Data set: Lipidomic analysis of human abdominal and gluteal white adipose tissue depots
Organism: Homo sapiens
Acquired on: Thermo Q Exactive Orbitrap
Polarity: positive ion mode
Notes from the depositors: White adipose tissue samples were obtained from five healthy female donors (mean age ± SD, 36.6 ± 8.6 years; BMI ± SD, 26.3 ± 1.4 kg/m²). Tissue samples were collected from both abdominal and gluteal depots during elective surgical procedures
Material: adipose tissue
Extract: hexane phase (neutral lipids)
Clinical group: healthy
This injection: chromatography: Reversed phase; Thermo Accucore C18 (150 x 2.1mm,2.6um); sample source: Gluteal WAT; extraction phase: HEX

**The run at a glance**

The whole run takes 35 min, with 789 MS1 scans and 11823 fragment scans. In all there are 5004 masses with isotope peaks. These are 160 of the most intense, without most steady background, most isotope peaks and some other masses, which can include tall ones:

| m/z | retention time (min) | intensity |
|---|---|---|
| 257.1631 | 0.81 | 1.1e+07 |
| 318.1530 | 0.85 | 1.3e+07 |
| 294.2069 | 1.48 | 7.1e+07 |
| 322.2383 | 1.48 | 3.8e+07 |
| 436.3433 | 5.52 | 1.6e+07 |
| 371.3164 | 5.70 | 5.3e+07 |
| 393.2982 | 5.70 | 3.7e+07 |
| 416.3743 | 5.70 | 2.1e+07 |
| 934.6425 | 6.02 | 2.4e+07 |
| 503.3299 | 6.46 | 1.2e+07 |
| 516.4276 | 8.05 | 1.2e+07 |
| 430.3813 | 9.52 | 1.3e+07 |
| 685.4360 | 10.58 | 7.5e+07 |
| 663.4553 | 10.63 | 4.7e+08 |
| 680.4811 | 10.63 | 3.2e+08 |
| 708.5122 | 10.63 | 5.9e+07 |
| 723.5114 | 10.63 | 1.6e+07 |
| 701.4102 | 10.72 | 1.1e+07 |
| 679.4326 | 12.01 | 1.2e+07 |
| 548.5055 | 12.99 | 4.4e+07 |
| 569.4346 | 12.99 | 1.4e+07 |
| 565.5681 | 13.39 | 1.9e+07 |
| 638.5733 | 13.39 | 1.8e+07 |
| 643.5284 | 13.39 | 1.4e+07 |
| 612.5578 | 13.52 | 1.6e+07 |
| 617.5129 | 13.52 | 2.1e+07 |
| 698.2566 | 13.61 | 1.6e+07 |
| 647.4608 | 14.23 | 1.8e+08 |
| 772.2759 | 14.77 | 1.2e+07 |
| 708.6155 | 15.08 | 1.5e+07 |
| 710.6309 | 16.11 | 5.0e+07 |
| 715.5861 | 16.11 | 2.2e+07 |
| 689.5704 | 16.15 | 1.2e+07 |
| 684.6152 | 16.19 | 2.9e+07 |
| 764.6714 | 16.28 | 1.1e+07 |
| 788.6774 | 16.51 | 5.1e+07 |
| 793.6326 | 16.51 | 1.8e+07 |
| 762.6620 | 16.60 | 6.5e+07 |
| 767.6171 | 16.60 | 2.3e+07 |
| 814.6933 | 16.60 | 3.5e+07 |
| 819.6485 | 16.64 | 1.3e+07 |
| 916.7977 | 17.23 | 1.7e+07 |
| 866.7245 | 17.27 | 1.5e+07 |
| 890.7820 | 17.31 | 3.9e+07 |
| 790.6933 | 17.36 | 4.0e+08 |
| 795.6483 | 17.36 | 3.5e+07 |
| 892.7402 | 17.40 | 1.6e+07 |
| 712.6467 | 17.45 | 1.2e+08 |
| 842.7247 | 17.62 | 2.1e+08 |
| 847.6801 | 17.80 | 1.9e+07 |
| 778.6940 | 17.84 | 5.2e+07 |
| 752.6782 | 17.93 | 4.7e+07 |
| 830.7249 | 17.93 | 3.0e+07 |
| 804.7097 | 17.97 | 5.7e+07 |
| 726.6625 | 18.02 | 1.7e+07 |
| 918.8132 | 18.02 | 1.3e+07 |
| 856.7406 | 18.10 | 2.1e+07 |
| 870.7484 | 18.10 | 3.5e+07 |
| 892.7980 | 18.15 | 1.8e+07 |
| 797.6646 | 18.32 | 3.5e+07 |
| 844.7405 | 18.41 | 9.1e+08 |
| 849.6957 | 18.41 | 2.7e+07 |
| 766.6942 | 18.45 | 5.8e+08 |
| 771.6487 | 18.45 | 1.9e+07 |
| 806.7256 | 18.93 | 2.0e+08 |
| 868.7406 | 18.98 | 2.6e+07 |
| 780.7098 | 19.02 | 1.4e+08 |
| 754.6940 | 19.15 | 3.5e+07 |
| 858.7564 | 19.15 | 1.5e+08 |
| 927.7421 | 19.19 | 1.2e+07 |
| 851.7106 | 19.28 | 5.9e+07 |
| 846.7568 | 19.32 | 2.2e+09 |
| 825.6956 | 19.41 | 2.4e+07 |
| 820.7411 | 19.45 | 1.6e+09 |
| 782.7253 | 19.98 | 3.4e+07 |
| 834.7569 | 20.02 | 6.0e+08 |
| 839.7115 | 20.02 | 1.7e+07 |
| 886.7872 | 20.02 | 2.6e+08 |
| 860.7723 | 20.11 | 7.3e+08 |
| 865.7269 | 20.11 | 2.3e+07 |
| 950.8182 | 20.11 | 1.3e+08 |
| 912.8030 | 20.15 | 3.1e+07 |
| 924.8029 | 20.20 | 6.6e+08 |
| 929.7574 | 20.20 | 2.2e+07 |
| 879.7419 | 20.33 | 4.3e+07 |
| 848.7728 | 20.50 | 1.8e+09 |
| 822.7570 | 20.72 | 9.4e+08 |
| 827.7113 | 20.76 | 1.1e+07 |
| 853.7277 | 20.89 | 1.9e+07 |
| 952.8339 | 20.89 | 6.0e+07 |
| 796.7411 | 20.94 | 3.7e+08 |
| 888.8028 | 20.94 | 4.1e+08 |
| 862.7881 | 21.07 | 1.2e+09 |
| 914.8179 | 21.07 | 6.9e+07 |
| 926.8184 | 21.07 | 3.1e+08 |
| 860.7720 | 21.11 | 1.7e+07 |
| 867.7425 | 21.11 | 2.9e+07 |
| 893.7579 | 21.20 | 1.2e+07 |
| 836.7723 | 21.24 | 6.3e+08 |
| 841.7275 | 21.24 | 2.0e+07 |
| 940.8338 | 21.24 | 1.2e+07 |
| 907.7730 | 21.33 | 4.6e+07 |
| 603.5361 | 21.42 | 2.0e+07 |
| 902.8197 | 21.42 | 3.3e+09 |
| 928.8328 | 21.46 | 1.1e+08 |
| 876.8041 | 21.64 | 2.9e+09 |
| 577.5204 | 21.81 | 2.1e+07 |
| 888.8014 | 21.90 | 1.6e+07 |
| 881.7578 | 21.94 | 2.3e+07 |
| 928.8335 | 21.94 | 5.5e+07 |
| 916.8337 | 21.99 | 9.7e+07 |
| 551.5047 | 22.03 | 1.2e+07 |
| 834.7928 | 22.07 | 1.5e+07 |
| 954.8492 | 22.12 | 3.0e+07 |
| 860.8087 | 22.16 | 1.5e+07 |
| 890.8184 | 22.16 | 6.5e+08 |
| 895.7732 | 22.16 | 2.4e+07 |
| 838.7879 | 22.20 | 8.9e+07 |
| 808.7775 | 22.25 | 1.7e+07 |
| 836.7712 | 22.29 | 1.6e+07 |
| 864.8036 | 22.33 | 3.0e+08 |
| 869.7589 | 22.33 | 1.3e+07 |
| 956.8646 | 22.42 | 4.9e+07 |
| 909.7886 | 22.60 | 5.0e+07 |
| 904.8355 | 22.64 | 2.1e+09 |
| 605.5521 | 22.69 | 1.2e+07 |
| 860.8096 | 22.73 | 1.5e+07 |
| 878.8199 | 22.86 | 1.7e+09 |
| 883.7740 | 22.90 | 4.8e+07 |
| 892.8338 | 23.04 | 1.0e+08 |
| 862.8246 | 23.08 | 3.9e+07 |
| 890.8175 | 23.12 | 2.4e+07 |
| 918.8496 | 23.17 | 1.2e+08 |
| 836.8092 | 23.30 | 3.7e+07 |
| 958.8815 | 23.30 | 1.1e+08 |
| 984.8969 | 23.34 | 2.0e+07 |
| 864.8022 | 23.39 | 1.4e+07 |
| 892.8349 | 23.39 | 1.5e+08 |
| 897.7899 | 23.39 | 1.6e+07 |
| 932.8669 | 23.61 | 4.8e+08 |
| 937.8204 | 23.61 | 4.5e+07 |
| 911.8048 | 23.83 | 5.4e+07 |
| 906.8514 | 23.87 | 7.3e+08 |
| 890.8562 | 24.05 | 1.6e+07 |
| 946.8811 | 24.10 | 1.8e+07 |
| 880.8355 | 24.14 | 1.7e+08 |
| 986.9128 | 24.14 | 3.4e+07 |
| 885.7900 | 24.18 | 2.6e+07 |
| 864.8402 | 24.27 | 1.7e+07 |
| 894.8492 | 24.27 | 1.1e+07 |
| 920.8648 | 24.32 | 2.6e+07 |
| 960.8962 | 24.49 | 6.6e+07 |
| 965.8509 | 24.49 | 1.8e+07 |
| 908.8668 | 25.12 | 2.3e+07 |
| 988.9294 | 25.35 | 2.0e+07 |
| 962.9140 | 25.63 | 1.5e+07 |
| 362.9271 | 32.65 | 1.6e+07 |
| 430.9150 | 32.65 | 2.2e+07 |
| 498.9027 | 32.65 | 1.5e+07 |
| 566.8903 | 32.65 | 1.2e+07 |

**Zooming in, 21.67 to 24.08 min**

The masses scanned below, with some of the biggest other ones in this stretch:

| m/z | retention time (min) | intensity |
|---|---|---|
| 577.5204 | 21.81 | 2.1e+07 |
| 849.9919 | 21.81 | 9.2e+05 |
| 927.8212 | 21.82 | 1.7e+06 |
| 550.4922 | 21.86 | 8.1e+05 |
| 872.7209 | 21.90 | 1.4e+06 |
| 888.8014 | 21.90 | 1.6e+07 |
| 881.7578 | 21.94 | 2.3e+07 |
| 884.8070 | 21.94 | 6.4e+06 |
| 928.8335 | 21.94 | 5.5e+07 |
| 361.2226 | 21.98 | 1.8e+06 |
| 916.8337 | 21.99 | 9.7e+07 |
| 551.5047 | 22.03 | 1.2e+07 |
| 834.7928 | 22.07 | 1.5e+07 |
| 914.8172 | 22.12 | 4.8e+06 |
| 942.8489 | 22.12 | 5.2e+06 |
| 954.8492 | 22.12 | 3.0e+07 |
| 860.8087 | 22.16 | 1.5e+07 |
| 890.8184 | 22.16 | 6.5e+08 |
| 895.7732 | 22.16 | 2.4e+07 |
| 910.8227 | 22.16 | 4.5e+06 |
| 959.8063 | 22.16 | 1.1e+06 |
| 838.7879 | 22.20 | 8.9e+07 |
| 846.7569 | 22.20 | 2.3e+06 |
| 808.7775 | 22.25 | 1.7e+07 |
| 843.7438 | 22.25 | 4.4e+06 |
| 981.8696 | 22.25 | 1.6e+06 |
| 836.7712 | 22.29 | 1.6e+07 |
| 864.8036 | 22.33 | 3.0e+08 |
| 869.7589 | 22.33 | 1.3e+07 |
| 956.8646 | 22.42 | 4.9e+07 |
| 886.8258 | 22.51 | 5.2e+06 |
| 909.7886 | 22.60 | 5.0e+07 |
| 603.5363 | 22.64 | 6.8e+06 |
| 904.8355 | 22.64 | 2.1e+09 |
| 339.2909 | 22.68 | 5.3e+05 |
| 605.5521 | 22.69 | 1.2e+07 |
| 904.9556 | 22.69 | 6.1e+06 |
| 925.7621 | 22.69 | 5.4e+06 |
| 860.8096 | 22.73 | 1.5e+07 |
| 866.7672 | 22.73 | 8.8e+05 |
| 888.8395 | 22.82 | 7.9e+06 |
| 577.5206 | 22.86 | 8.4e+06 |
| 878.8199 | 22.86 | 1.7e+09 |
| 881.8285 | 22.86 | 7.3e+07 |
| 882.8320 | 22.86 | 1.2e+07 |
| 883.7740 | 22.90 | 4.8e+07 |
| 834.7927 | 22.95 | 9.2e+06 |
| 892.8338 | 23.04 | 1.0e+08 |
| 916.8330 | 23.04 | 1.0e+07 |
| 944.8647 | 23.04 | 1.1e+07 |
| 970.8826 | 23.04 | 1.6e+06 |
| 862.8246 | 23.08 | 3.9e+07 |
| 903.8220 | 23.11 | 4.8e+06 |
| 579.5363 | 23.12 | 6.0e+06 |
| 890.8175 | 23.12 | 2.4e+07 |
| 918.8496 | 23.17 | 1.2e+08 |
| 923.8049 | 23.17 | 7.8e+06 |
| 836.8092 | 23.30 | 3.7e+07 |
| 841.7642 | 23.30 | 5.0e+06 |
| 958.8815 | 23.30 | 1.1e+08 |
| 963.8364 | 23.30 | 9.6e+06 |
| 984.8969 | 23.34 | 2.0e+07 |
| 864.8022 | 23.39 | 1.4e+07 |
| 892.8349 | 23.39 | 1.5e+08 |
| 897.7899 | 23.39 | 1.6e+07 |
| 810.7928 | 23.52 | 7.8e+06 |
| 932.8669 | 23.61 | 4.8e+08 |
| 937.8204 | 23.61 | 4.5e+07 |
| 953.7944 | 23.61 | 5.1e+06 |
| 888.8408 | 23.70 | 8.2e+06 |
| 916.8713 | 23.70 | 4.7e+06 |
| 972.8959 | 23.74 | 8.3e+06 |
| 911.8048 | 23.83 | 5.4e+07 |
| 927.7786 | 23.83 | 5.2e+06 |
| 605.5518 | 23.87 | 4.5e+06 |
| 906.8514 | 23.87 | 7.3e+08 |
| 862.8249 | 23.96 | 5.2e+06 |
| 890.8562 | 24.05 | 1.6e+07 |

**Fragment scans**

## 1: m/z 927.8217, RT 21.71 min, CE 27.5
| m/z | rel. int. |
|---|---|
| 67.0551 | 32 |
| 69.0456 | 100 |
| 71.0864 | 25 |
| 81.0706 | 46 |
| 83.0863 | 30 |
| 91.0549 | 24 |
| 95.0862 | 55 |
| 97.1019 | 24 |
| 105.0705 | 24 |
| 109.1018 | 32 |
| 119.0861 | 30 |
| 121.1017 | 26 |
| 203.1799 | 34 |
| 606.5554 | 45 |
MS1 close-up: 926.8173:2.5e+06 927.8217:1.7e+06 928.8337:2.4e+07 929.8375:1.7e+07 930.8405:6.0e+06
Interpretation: Ion formula C59H108NO6+; adduct and structure open. Estimated probability 0.98. Class: Glycerolipids. The selected precursor is its M+1 isotope peak.

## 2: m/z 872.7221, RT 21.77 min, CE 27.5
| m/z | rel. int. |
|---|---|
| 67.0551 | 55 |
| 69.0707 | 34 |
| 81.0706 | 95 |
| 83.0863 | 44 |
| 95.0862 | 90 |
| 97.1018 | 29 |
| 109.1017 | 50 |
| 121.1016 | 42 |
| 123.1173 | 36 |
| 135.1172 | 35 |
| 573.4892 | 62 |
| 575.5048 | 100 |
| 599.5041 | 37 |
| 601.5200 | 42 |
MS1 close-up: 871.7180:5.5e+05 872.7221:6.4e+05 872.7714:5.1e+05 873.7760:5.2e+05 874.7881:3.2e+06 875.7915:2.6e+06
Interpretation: Small ions: 109.1017 C8H13+, 97.1018 C7H13+, 95.0862 C7H11+, 83.0863 C6H11+, 81.0706 C6H9+, 69.0707 C5H9+, 67.0551 C5H7+. Formula: undetermined. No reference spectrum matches.

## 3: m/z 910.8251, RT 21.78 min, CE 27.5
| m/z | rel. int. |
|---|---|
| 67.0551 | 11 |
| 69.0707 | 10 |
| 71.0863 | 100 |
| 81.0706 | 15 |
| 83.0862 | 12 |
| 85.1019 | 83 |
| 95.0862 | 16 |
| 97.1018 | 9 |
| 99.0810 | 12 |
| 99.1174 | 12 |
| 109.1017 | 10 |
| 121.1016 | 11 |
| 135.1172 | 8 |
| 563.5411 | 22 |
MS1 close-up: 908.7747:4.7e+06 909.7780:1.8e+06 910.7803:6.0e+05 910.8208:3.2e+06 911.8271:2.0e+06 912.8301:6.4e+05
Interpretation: Ion formula probably C59H108NO5+. Estimated probability 0.52.
Fragment ions:
67.0551 C5H7+
69.0707 C5H9+
71.0863 C5H11+
81.0706 C6H9+
83.0862 C6H11+
85.1019 C6H13+
95.0862 C7H11+
97.1018 C7H13+
99.0810 C6H11O+
99.1174 C7H15+
109.1017 C8H13+
563.5411 C37H71O3+

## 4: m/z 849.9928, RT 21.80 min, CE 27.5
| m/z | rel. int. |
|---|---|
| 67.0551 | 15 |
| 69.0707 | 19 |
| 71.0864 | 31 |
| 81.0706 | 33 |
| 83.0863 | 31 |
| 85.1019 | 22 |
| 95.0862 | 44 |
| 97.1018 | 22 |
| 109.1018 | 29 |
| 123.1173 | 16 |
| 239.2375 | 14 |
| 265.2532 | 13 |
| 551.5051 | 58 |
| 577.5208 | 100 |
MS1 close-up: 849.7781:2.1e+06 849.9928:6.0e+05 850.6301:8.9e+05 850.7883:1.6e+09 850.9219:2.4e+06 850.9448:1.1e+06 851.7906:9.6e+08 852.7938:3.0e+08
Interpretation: Small ions: 109.1018 C8H13+, 97.1018 C7H13+, 95.0862 C7H11+, 85.1019 C6H13+, 83.0863 C6H11+, 81.0706 C6H9+, 71.0864 C5H11+, 69.0707 C5H9+, 67.0551 C5H7+. Formula: undetermined. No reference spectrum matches. The spectrum may be mixed.

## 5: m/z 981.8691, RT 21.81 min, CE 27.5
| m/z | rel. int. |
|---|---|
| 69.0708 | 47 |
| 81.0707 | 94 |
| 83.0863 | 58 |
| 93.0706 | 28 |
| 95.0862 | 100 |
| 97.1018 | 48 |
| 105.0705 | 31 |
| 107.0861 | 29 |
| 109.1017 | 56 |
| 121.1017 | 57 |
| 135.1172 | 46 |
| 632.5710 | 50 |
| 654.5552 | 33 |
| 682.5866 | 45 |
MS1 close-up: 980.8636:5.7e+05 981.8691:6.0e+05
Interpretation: Ion formula probably C63H114NO6+.

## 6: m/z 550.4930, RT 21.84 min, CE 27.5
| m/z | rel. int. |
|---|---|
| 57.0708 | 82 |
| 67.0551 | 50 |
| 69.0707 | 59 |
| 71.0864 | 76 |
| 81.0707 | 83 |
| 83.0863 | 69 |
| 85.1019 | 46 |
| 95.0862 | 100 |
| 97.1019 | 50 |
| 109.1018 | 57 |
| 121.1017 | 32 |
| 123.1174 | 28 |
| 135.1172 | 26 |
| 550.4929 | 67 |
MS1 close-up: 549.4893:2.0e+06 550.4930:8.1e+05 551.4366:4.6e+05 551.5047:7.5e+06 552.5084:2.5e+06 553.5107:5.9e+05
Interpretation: Ion formula probably C35H65O4+.

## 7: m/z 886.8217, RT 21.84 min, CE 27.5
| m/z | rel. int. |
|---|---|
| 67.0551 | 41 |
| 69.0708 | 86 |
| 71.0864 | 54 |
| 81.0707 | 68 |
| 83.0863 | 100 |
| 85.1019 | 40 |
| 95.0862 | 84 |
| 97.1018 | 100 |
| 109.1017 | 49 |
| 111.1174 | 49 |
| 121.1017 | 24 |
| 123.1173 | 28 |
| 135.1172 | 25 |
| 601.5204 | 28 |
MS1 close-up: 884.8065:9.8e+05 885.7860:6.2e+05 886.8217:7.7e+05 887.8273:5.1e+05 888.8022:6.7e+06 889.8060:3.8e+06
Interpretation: Likely formula C57H104O5 ([M+NH4]+, ion C57H108NO5+). Estimated probability 0.87.
Fragment ions:
67.0551 C5H7+
69.0708 C5H9+
71.0864 C5H11+
81.0707 C6H9+
83.0863 C6H11+
85.1019 C6H13+
95.0862 C7H11+
97.1018 C7H13+
109.1017 C8H13+
111.1174 C8H15+
601.5204 C39H69O4+

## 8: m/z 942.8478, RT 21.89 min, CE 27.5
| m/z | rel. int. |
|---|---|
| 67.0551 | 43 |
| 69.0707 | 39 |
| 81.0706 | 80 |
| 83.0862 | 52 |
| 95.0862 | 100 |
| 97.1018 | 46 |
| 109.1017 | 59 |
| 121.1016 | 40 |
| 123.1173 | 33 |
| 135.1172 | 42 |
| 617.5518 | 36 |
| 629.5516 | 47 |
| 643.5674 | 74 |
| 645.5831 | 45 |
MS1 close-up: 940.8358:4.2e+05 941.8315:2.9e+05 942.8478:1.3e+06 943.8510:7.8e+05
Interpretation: [M+NH4]+ of TG 57:4, C60H108O6 (rule-based lipid annotation).
Fragment ions:
67.0551 C5H7+
69.0707 C5H9+
81.0706 C6H9+
83.0862 C6H11+
95.0862 C7H11+
97.1018 C7H13+
109.1017 C8H13+
617.5518 C40H73O4+
643.5674 C42H75O4+
645.5831 C42H77O4+

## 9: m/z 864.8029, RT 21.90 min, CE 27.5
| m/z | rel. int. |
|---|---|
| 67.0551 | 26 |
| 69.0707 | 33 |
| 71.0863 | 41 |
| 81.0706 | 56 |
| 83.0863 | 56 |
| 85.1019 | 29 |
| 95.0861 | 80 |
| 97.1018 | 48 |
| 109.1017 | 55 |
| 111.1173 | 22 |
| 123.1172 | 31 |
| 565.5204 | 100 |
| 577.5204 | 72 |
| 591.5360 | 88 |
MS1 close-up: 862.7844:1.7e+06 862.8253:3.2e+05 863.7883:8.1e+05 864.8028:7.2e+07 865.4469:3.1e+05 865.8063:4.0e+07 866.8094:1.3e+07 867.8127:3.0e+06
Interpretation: [M+NH4]+ of TG 51:1, C54H102O6 (rule-based lipid annotation).
Fragment ions:
67.0551 C5H7+
69.0707 C5H9+
71.0863 C5H11+
81.0706 C6H9+
83.0863 C6H11+
85.1019 C6H13+
95.0861 C7H11+
97.1018 C7H13+
109.1017 C8H13+
111.1173 C8H15+
565.5204 C36H69O4+
577.5204 C37H69O4+
591.5360 C38H71O4+

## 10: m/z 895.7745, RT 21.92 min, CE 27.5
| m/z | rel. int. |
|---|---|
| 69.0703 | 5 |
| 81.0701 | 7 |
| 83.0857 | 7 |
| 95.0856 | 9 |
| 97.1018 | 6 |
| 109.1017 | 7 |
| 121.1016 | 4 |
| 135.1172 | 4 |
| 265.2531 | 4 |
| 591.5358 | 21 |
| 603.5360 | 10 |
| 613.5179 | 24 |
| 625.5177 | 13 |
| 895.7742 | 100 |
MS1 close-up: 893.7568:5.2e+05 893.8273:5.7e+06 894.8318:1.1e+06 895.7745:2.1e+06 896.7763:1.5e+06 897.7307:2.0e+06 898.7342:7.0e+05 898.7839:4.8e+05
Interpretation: Likely formula C56H104O6 ([M+Na]+, ion C56H104NaO6+). Estimated probability 0.94.
Fragment ions:
69.0703 C5H9+
81.0701 C6H9+
83.0857 C6H11+
95.0856 C7H11+
97.1018 C7H13+
109.1017 C8H13+
265.2531 C18H33O+
591.5358 C36H72NaO4+
613.5179 C38H70NaO4+
895.7742 C56H104NaO6+ (precursor)

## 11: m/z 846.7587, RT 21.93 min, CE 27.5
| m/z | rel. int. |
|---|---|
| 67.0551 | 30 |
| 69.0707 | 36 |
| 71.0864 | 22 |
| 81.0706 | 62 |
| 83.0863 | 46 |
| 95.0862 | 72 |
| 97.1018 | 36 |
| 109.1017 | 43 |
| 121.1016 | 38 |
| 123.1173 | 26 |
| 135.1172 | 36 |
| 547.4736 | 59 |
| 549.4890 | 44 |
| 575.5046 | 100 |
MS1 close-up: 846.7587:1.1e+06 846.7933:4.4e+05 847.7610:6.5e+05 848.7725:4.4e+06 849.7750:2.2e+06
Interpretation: Likely formula C53H96O6 ([M+NH4]+, ion C53H100NO6+). Estimated probability 0.99. Class: Glycerolipids.
Fragment ions:
67.0551 C5H7+
69.0707 C5H9+
71.0864 C5H11+
81.0706 C6H9+
83.0863 C6H11+
95.0862 C7H11+
97.1018 C7H13+
109.1017 C8H13+
547.4736 C35H63O4+
549.4890 C35H65O4+
575.5046 C37H67O4+

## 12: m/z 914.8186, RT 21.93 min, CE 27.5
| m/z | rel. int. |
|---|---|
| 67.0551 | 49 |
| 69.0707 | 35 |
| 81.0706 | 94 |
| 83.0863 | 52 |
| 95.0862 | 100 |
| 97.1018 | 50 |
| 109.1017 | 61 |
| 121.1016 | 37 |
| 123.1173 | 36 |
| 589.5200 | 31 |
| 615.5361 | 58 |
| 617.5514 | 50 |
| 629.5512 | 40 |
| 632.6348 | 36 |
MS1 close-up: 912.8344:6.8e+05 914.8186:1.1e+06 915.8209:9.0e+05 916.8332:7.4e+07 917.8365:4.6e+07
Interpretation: [M+NH4]+ of TG 55:4, C58H104O6 (rule-based lipid annotation). Sum composition; the individual chains are not resolved.
Fragment ions:
67.0551 C5H7+
69.0707 C5H9+
81.0706 C6H9+
83.0863 C6H11+
95.0862 C7H11+
97.1018 C7H13+
109.1017 C8H13+
615.5361 C40H71O4+

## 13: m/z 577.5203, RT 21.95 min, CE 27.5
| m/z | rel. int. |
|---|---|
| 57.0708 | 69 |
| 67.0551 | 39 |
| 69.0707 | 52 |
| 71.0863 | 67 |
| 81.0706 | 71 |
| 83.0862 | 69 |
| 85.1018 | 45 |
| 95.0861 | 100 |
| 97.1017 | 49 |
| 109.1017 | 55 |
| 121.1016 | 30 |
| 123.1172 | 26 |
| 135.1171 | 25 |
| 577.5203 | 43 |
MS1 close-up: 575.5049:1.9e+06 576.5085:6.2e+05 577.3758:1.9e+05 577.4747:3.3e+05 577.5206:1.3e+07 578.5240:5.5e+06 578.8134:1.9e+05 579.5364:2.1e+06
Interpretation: Ion formula C37H69O4+; adduct and structure open. Estimated probability 1.00. Class: Glycerolipids.
Fragment ions:
57.0708 C4H9+
67.0551 C5H7+
69.0707 C5H9+
71.0863 C5H11+
81.0706 C6H9+
83.0862 C6H11+
85.1018 C6H13+
95.0861 C7H11+
97.1017 C7H13+
109.1017 C8H13+
577.5203 C37H69O4+ (precursor)

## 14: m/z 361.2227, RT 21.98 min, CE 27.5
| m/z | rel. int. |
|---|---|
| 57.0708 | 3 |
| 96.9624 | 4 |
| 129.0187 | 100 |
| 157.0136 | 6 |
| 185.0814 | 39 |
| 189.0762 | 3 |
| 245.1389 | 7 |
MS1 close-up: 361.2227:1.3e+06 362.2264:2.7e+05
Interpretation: Neutral formula C18H32O7 ([M+H]+); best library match Tributyl citrate, SMILES CCCCOC(=O)CC(O)(CC(=O)OCCCC)C(=O)OCCCC. Class: Organic acids and derivatives / Carboxylic acids and derivatives.
Fragment ions:
57.0708 C4H9+ (*CCCC)
129.0187 C5H5O4+
157.0136 C6H5O5+
185.0814 C9H13O4+

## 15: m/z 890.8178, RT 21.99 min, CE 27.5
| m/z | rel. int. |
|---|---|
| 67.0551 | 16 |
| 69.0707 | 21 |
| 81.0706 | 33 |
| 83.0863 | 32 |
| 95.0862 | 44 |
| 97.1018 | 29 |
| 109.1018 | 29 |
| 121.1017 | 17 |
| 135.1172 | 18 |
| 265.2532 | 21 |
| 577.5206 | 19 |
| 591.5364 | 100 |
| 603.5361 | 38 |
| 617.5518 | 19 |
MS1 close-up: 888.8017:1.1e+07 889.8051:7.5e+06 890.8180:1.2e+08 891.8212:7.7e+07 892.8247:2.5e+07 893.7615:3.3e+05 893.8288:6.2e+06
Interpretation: Comes out with scan 10, and the two masses fit one molecule, C56H104O6, as [M+Na]+ there and [M+NH4]+ here. [M+NH4]+ of TG 53:2, C56H104O6 (rule-based lipid annotation). Only the total of carbons and double bonds is known.
Fragment ions:
67.0551 C5H7+
69.0707 C5H9+
81.0706 C6H9+
83.0863 C6H11+
95.0862 C7H11+
97.1018 C7H13+
109.1018 C8H13+
265.2532 C18H33O+
577.5206 C37H69O4+
591.5364 C38H71O4+
603.5361 C39H71O4+
617.5518 C40H73O4+

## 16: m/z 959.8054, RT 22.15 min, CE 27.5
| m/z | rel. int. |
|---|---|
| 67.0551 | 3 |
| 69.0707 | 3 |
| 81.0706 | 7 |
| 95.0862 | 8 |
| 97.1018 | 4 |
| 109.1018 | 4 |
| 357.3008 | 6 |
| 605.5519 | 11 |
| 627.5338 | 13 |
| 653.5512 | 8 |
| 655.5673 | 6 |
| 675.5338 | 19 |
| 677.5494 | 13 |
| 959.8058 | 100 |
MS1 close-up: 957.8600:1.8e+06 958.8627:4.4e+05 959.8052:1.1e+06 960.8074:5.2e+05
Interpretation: Ion formula probably C61H108NaO6+.
Fragment ions:
67.0551 C5H7+
69.0707 C5H9+
81.0706 C6H9+
95.0862 C7H11+
97.1018 C7H13+
109.1018 C8H13+
357.3008 C21H41O4+
627.5338 C39H72NaO4+
653.5512 C41H74NaO4+
655.5673 C41H76NaO4+
675.5338 C43H72NaO4+
677.5494 C43H74NaO4+
959.8058 C61H108NaO6+ (precursor)

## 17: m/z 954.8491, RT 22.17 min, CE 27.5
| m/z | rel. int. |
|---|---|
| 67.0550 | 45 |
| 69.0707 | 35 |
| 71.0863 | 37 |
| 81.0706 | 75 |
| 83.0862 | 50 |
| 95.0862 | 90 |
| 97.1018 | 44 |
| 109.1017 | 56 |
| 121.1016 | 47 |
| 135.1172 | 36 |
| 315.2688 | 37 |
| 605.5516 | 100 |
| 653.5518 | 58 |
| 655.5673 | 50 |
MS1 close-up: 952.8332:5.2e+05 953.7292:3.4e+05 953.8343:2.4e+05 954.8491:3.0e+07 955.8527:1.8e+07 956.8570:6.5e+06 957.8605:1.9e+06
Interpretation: triacylglycerol; TG 58:5; C61H108O6; [M+NH4]+.
Fragment ions:
67.0550 C5H7+
69.0707 C5H9+
71.0863 C5H11+
81.0706 C6H9+
83.0862 C6H11+
95.0862 C7H11+
97.1018 C7H13+
109.1017 C8H13+
605.5516 C39H73O4+
653.5518 C43H73O4+
655.5673 C43H75O4+

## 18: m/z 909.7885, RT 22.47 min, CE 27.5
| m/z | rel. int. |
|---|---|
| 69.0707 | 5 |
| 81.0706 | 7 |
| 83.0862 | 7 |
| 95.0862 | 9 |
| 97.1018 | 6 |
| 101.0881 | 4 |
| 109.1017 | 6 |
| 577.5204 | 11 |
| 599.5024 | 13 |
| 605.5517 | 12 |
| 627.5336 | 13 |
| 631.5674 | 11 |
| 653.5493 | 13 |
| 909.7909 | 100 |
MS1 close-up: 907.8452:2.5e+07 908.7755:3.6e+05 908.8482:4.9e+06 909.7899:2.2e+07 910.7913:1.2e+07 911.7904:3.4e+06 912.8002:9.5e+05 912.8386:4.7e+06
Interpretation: Ion formula C57H106NaO6+; adduct and structure open. Estimated probability 0.93. Class: Glycerolipids.
Fragment ions:
69.0707 C5H9+
81.0706 C6H9+
83.0862 C6H11+
95.0862 C7H11+
97.1018 C7H13+
109.1017 C8H13+
599.5024 C37H68NaO4+
627.5336 C39H72NaO4+
653.5493 C41H74NaO4+
909.7909 C57H106NaO6+ (precursor)

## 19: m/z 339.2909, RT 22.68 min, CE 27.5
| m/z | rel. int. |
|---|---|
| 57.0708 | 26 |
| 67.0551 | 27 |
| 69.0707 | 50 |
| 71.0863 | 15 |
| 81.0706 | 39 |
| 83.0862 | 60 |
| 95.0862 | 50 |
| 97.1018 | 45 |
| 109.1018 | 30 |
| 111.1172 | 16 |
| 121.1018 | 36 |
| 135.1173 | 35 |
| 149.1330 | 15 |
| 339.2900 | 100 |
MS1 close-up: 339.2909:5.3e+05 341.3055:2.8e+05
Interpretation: Likely formula C21H40O4 ([M+H-H2O]+, ion C21H39O3+). Estimated probability 0.97. Class: Glycerolipids.
Fragment ions:
57.0708 C4H9+
67.0551 C5H7+
69.0707 C5H9+
71.0863 C5H11+
81.0706 C6H9+
83.0862 C6H11+
95.0862 C7H11+
97.1018 C7H13+
109.1018 C8H13+
111.1172 C8H15+
339.2900 C21H39O3+ (precursor)

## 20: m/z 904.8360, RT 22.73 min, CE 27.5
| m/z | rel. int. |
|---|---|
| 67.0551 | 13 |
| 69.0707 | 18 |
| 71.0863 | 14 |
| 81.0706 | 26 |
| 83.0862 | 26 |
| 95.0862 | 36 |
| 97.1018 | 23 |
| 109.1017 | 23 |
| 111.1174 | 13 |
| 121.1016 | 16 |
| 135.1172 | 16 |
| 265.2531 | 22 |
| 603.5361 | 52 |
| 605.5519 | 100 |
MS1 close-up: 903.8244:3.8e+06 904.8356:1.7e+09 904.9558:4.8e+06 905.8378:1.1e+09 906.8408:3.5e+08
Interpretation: This mass peaks at the same time as that of scan 18, and the two masses fit one molecule, C57H106O6, as [M+Na]+ there and [M+NH4]+ here. triacylglycerol; TG 54:2; C57H106O6; [M+NH4]+. Only the total of carbons and double bonds is known.
Fragment ions:
67.0551 C5H7+
69.0707 C5H9+
71.0863 C5H11+
81.0706 C6H9+
83.0862 C6H11+
95.0862 C7H11+
97.1018 C7H13+
109.1017 C8H13+
111.1174 C8H15+
265.2531 C18H33O+
603.5361 C39H71O4+
605.5519 C39H73O4+

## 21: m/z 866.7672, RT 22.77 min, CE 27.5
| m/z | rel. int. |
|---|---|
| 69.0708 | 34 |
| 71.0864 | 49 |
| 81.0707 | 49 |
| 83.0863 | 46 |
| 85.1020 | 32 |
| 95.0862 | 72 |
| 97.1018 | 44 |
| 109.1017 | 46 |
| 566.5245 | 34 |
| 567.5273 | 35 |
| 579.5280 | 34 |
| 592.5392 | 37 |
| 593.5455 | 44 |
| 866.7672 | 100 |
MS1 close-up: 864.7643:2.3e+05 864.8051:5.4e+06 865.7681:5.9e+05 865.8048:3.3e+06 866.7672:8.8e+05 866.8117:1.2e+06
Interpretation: Small ions: 109.1017 C8H13+, 97.1018 C7H13+, 95.0862 C7H11+, 85.1020 C6H13+, 83.0863 C6H11+, 81.0707 C6H9+, 71.0864 C5H11+, 69.0708 C5H9+. Formula: undetermined. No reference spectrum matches. The spectrum may be mixed.

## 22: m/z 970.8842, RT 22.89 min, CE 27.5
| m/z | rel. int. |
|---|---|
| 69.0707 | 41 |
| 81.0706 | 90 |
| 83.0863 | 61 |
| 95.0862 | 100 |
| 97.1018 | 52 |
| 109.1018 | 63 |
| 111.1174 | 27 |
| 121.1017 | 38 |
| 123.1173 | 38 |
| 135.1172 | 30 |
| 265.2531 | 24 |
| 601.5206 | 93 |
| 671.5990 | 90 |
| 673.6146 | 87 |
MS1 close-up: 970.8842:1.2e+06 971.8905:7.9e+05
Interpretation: Ion formula C62H116NO6+; adduct and structure open. Estimated probability 0.92. Class: Glycerolipids.
Fragment ions:
69.0707 C5H9+
81.0706 C6H9+
83.0863 C6H11+
95.0862 C7H11+
97.1018 C7H13+
109.1018 C8H13+
111.1174 C8H15+
265.2531 C18H33O+
601.5206 C39H69O4+
671.5990 C44H79O4+
673.6146 C44H81O4+

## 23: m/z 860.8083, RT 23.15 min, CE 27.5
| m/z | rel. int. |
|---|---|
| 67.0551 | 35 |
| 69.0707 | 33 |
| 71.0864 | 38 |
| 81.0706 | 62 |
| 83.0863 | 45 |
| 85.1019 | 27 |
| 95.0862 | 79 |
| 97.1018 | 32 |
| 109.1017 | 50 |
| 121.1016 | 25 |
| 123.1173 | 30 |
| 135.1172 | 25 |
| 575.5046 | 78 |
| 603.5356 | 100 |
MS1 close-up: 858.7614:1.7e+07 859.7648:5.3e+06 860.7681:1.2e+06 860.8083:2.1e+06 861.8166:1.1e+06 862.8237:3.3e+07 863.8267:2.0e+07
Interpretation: Ion formula probably C55H106NO5+. Estimated probability 0.82.
Fragment ions:
67.0551 C5H7+
69.0707 C5H9+
71.0864 C5H11+
81.0706 C6H9+
83.0863 C6H11+
85.1019 C6H13+
95.0862 C7H11+
97.1018 C7H13+
109.1017 C8H13+
575.5046 C37H67O4+

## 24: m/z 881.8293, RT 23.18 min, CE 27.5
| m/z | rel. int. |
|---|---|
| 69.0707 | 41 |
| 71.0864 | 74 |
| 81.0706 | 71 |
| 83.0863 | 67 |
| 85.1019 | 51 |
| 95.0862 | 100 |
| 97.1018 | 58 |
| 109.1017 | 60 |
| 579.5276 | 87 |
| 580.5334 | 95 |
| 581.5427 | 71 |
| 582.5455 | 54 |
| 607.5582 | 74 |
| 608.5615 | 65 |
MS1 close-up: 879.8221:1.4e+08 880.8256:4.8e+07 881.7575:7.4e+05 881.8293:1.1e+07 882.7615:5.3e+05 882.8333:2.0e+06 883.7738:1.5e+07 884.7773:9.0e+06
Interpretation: Ion formula probably C54H109N2O6+. This ion alone may not settle the call. Estimated probability 0.84.
Fragment ions:
69.0707 C5H9+
71.0864 C5H11+
81.0706 C6H9+
83.0863 C6H11+
85.1019 C6H13+
95.0862 C7H11+
97.1018 C7H13+
109.1017 C8H13+
580.5334 C36H70NO4+

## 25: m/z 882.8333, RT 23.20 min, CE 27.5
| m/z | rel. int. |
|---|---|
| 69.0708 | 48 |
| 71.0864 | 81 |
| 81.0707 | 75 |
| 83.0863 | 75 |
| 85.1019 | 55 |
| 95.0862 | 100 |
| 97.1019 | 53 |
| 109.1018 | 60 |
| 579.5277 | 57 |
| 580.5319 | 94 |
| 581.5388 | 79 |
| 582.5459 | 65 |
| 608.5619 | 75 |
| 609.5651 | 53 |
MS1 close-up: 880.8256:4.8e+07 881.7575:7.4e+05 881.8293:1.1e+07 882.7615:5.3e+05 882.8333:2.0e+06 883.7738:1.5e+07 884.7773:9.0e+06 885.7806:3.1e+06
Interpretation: Small ions: 109.1018 C8H13+, 97.1019 C7H13+, 95.0862 C7H11+, 85.1019 C6H13+, 83.0863 C6H11+, 81.0707 C6H9+, 71.0864 C5H11+, 69.0708 C5H9+. Formula: undetermined. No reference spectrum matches.

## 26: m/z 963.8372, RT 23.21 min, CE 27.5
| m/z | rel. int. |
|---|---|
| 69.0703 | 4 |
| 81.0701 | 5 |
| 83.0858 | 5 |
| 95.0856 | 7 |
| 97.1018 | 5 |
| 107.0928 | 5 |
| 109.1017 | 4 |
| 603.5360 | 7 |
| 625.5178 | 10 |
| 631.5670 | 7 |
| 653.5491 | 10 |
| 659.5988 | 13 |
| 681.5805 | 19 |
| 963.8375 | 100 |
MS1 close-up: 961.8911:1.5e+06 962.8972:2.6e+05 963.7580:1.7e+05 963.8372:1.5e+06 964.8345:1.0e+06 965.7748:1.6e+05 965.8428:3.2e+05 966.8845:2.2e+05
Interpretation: Ion formula C61H112NaO6+; adduct and structure open. Estimated probability 0.96. Class: Glycerolipids.
Fragment ions:
69.0703 C5H9+
81.0701 C6H9+
83.0858 C6H11+
95.0856 C7H11+
97.1018 C7H13+
109.1017 C8H13+
631.5670 C39H76NaO4+
963.8375 C61H112NaO6+ (precursor)

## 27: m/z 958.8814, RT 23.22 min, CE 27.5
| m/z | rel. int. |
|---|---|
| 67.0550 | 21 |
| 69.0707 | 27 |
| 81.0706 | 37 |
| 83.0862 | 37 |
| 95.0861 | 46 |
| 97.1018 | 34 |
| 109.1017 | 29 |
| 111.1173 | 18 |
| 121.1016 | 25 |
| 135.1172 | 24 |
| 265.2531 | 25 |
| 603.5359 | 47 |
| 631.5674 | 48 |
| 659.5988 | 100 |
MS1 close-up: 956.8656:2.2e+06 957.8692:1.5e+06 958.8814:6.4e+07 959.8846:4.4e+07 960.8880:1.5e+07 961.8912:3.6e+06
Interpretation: triacylglycerol; TG 58:3; C61H112O6; [M+NH4]+. Sum composition; the individual chains are not resolved.
Fragment ions:
67.0550 C5H7+
69.0707 C5H9+
81.0706 C6H9+
83.0862 C6H11+
95.0861 C7H11+
97.1018 C7H13+
109.1017 C8H13+
111.1173 C8H15+
265.2531 C18H33O+
603.5359 C39H71O4+
631.5674 C41H75O4+
659.5988 C43H79O4+

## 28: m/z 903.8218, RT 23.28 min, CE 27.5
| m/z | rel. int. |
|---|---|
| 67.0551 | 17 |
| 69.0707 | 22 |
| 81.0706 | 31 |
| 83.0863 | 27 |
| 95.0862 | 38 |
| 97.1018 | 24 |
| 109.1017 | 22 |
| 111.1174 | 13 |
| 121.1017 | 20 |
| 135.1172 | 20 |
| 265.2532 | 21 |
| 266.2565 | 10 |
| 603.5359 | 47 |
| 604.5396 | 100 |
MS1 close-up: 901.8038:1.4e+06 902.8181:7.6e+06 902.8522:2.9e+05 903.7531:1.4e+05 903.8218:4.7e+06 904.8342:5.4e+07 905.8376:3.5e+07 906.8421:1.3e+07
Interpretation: Ion formula C57H108NO6+; adduct and structure open. Estimated probability 0.98. Class: Glycerolipids. The selected precursor is its M+1 isotope peak.

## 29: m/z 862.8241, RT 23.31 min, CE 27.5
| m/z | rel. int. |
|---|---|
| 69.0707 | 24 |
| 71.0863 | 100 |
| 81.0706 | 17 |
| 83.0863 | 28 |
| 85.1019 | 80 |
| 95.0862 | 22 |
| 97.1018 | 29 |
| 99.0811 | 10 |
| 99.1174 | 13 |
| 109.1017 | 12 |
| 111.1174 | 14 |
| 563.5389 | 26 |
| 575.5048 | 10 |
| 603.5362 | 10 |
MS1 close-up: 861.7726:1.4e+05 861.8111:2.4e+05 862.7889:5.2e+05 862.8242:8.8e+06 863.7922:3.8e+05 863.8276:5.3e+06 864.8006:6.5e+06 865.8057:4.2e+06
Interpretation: Ion formula probably C55H108NO5+.
Fragment ions:
69.0707 C5H9+
71.0863 C5H11+
81.0706 C6H9+
83.0863 C6H11+
85.1019 C6H13+
95.0862 C7H11+
97.1018 C7H13+
99.0811 C6H11O+
99.1174 C7H15+
109.1017 C8H13+
111.1174 C8H15+

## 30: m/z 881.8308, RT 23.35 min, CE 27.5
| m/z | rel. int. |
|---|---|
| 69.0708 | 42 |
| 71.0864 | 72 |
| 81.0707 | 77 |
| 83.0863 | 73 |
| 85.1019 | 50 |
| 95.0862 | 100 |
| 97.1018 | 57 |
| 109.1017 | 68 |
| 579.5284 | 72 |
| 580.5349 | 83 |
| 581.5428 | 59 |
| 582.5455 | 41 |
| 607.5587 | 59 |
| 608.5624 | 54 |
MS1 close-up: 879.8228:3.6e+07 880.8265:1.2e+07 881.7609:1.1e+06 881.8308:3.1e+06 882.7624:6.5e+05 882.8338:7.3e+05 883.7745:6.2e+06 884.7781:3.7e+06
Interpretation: Ion formula probably C54H109N2O6+. This ion alone may not settle the call. Estimated probability 0.89.
Fragment ions:
69.0708 C5H9+
71.0864 C5H11+
81.0707 C6H9+
83.0863 C6H11+
85.1019 C6H13+
95.0862 C7H11+
97.1018 C7H13+
109.1017 C8H13+
580.5349 C36H70NO4+

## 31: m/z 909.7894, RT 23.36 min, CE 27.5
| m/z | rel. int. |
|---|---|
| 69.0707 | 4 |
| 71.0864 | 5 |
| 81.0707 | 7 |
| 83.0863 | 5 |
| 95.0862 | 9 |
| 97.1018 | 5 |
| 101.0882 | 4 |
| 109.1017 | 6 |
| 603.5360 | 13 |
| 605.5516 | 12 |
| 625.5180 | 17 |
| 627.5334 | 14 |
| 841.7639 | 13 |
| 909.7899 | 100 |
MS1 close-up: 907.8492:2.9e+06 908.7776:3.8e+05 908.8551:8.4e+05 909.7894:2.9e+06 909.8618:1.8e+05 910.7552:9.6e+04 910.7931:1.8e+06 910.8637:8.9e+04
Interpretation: This mass peaks at the same time as that of scan 20, and the two masses fit one molecule, C57H106O6, as [M+NH4]+ there and [M+Na]+ here. So this ion is probably C57H106NaO6+.
Fragment ions:
69.0707 C5H9+
71.0864 C5H11+
81.0707 C6H9+
83.0863 C6H11+
95.0862 C7H11+
97.1018 C7H13+
109.1017 C8H13+
625.5180 C39H70NaO4+
841.7639 C53H102NaO5+
909.7899 C57H106NaO6+ (precursor)

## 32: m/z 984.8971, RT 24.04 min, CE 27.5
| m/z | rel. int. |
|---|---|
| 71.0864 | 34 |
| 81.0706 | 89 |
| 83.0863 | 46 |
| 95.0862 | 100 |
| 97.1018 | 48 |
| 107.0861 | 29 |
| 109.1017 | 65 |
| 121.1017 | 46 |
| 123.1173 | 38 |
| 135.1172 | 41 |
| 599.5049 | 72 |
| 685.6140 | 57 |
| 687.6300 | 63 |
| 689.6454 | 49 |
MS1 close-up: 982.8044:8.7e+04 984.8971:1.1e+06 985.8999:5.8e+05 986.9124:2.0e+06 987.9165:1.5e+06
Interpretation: triacylglycerol; TG 60:4; C63H114O6; [M+NH4]+.
Fragment ions:
71.0864 C5H11+
81.0706 C6H9+
83.0863 C6H11+
95.0862 C7H11+
97.1018 C7H13+
107.0861 C8H11+
109.1017 C8H13+
599.5049 C39H67O4+
687.6300 C45H83O4+

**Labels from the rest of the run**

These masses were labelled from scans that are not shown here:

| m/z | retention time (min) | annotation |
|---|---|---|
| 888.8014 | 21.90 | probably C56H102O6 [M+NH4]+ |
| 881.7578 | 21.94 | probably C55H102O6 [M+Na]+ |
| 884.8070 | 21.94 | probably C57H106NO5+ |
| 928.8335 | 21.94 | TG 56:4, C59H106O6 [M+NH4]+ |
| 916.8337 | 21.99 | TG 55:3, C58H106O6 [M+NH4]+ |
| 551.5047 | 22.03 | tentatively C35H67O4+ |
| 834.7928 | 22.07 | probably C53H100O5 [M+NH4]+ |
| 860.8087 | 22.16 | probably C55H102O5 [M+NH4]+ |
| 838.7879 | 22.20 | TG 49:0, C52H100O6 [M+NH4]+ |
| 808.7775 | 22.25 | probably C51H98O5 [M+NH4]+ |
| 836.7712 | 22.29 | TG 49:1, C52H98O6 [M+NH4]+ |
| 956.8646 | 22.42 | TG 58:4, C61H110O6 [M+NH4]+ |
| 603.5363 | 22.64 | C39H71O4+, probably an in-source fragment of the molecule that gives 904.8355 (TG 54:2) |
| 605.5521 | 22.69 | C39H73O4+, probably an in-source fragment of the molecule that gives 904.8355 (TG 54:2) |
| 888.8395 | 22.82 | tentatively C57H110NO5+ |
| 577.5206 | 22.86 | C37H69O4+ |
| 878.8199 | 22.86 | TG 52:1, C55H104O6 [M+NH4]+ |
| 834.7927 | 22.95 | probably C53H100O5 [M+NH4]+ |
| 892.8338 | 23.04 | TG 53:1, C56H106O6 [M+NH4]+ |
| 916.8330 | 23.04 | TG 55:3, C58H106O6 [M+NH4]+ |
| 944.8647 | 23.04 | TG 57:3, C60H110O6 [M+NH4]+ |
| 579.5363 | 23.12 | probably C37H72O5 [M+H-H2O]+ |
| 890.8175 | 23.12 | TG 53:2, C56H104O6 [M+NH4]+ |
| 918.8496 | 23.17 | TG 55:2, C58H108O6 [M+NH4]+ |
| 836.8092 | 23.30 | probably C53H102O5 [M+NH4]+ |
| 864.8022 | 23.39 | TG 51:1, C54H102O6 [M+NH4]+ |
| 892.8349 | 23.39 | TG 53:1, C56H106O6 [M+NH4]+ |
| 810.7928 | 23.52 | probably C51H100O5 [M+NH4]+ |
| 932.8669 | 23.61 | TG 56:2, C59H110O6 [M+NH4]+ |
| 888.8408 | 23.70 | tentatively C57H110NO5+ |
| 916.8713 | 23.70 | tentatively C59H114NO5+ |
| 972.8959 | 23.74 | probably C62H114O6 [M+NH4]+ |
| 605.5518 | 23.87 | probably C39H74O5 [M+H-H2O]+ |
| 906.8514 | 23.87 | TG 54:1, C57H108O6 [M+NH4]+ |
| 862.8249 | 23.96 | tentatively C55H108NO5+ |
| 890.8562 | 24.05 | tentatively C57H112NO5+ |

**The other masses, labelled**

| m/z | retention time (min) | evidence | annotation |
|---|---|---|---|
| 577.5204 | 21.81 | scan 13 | C37H69O4+ |
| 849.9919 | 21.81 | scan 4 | unknown |
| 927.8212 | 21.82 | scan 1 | perhaps an isotope peak of C59H108NO6+ |
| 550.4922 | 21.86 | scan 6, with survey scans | probably an isotope peak of 549.4890 |
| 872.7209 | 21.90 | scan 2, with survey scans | probably an isotope peak of 871.7170 |
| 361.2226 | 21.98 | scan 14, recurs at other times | putatively Tributyl citrate, C18H32O7 [M+H]+, usually a lab contaminant (perhaps background, or a peak's tail) |
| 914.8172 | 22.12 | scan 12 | TG 55:4, C58H104O6 [M+NH4]+ |
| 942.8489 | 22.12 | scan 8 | TG 57:4, C60H108O6 [M+NH4]+ |
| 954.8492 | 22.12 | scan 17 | TG 58:5, C61H108O6 [M+NH4]+ |
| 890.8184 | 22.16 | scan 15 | TG 53:2, C56H104O6 [M+NH4]+ |
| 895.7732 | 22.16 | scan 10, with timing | probably [M+Na]+ of the molecule that gives 890.8184 (TG 53:2) |
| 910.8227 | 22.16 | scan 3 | tentatively C59H108NO5+ |
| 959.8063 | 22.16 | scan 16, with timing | probably [M+Na]+ of the molecule that gives 954.8492 (TG 58:5) |
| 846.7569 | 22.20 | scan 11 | probably C53H96O6 [M+NH4]+ |
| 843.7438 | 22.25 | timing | probably [M+Na]+ of the molecule that gives 838.7879 (TG 49:0) |
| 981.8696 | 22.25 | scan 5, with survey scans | probably an isotope peak of 980.8639 |
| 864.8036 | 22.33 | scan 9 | TG 51:1, C54H102O6 [M+NH4]+ |
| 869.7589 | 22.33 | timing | probably [M+Na]+ of the molecule that gives 864.8036 (TG 51:1) |
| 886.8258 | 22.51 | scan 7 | probably C57H104O5 [M+NH4]+ |
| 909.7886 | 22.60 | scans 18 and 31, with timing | probably [M+Na]+ of the molecule that gives 904.8355 (TG 54:2) |
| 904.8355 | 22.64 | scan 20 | TG 54:2, C57H106O6 [M+NH4]+ |
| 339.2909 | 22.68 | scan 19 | probably C21H40O4 [M+H-H2O]+ |
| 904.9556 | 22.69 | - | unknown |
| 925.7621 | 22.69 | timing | probably [M+K]+ of the molecule that gives 904.8355 (TG 54:2) |
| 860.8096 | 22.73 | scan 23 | tentatively C55H106NO5+ |
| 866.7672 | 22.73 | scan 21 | unknown |
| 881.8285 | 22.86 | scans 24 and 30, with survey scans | probably an isotope peak of 878.8199, and not the ion that its scan alone suggests |
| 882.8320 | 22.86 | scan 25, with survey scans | probably an isotope peak of 878.8199 |
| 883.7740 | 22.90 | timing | probably [M+Na]+ of the molecule that gives 878.8199 (TG 52:1) |
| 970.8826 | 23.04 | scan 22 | C62H116NO6+ |
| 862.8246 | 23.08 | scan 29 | tentatively C55H108NO5+ |
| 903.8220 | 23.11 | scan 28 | perhaps an isotope peak of C57H108NO6+ |
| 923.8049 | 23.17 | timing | probably [M+Na]+ of the molecule that gives 918.8496 (TG 55:2) |
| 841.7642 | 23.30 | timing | probably [M+Na]+ of the molecule that gives 836.8092 (C53H102O5) |
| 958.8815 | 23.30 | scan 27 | TG 58:3, C61H112O6 [M+NH4]+ |
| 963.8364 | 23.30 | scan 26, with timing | probably [M+Na]+ of the molecule that gives 958.8815 (TG 58:3) |
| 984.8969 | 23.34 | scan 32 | TG 60:4, C63H114O6 [M+NH4]+ |
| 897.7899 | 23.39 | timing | probably [M+Na]+ of the molecule that gives 892.8349 (TG 53:1) |
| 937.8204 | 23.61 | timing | probably [M+Na]+ of the molecule that gives 932.8669 (TG 56:2) |
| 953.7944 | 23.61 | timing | probably [M+K]+ of the molecule that gives 932.8669 (TG 56:2) |
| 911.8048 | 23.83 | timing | probably [M+Na]+ of the molecule that gives 906.8514 (TG 54:1) |
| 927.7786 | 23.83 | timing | probably [M+K]+ of the molecule that gives 906.8514 (TG 54:1) |

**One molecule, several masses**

- At 22.12 min, 2 masses probably come from one molecule, TG 58:5 (C61H108O6): 954.8492 [M+NH4]+ and 959.8063 [M+Na]+.
- At 22.16 min, 2 masses probably come from one molecule, TG 53:2 (C56H104O6): 890.8184 [M+NH4]+ and 895.7732 [M+Na]+.
- At 22.20 min, 2 masses probably come from one molecule, TG 49:0 (C52H100O6): 838.7879 [M+NH4]+ and 843.7438 [M+Na]+.
- At 22.33 min, 2 masses probably come from one molecule, TG 51:1 (C54H102O6): 864.8036 [M+NH4]+ and 869.7589 [M+Na]+.
- At 22.64 min, 5 masses probably come from one molecule, TG 54:2 (C57H106O6): 904.8355 [M+NH4]+, 909.7886 [M+Na]+, 925.7621 [M+K]+, 603.5363 fragment and 605.5521 fragment.
- At 22.86 min, 2 masses probably come from one molecule, TG 52:1 (C55H104O6): 878.8199 [M+NH4]+ and 883.7740 [M+Na]+.
- At 23.17 min, 2 masses probably come from one molecule, TG 55:2 (C58H108O6): 918.8496 [M+NH4]+ and 923.8049 [M+Na]+.
- At 23.30 min, 2 masses probably come from one molecule, TG 58:3 (C61H112O6): 958.8815 [M+NH4]+ and 963.8364 [M+Na]+.
- At 23.30 min, 2 masses probably come from one molecule, C53H102O5: 836.8092 [M+NH4]+ and 841.7642 [M+Na]+.
- At 23.39 min, 2 masses probably come from one molecule, TG 53:1 (C56H106O6): 892.8349 [M+NH4]+ and 897.7899 [M+Na]+.
- At 23.61 min, 3 masses probably come from one molecule, TG 56:2 (C59H110O6): 932.8669 [M+NH4]+, 937.8204 [M+Na]+ and 953.7944 [M+K]+.
- At 23.87 min, 3 masses probably come from one molecule, TG 54:1 (C57H108O6): 906.8514 [M+NH4]+, 911.8048 [M+Na]+ and 927.7786 [M+K]+.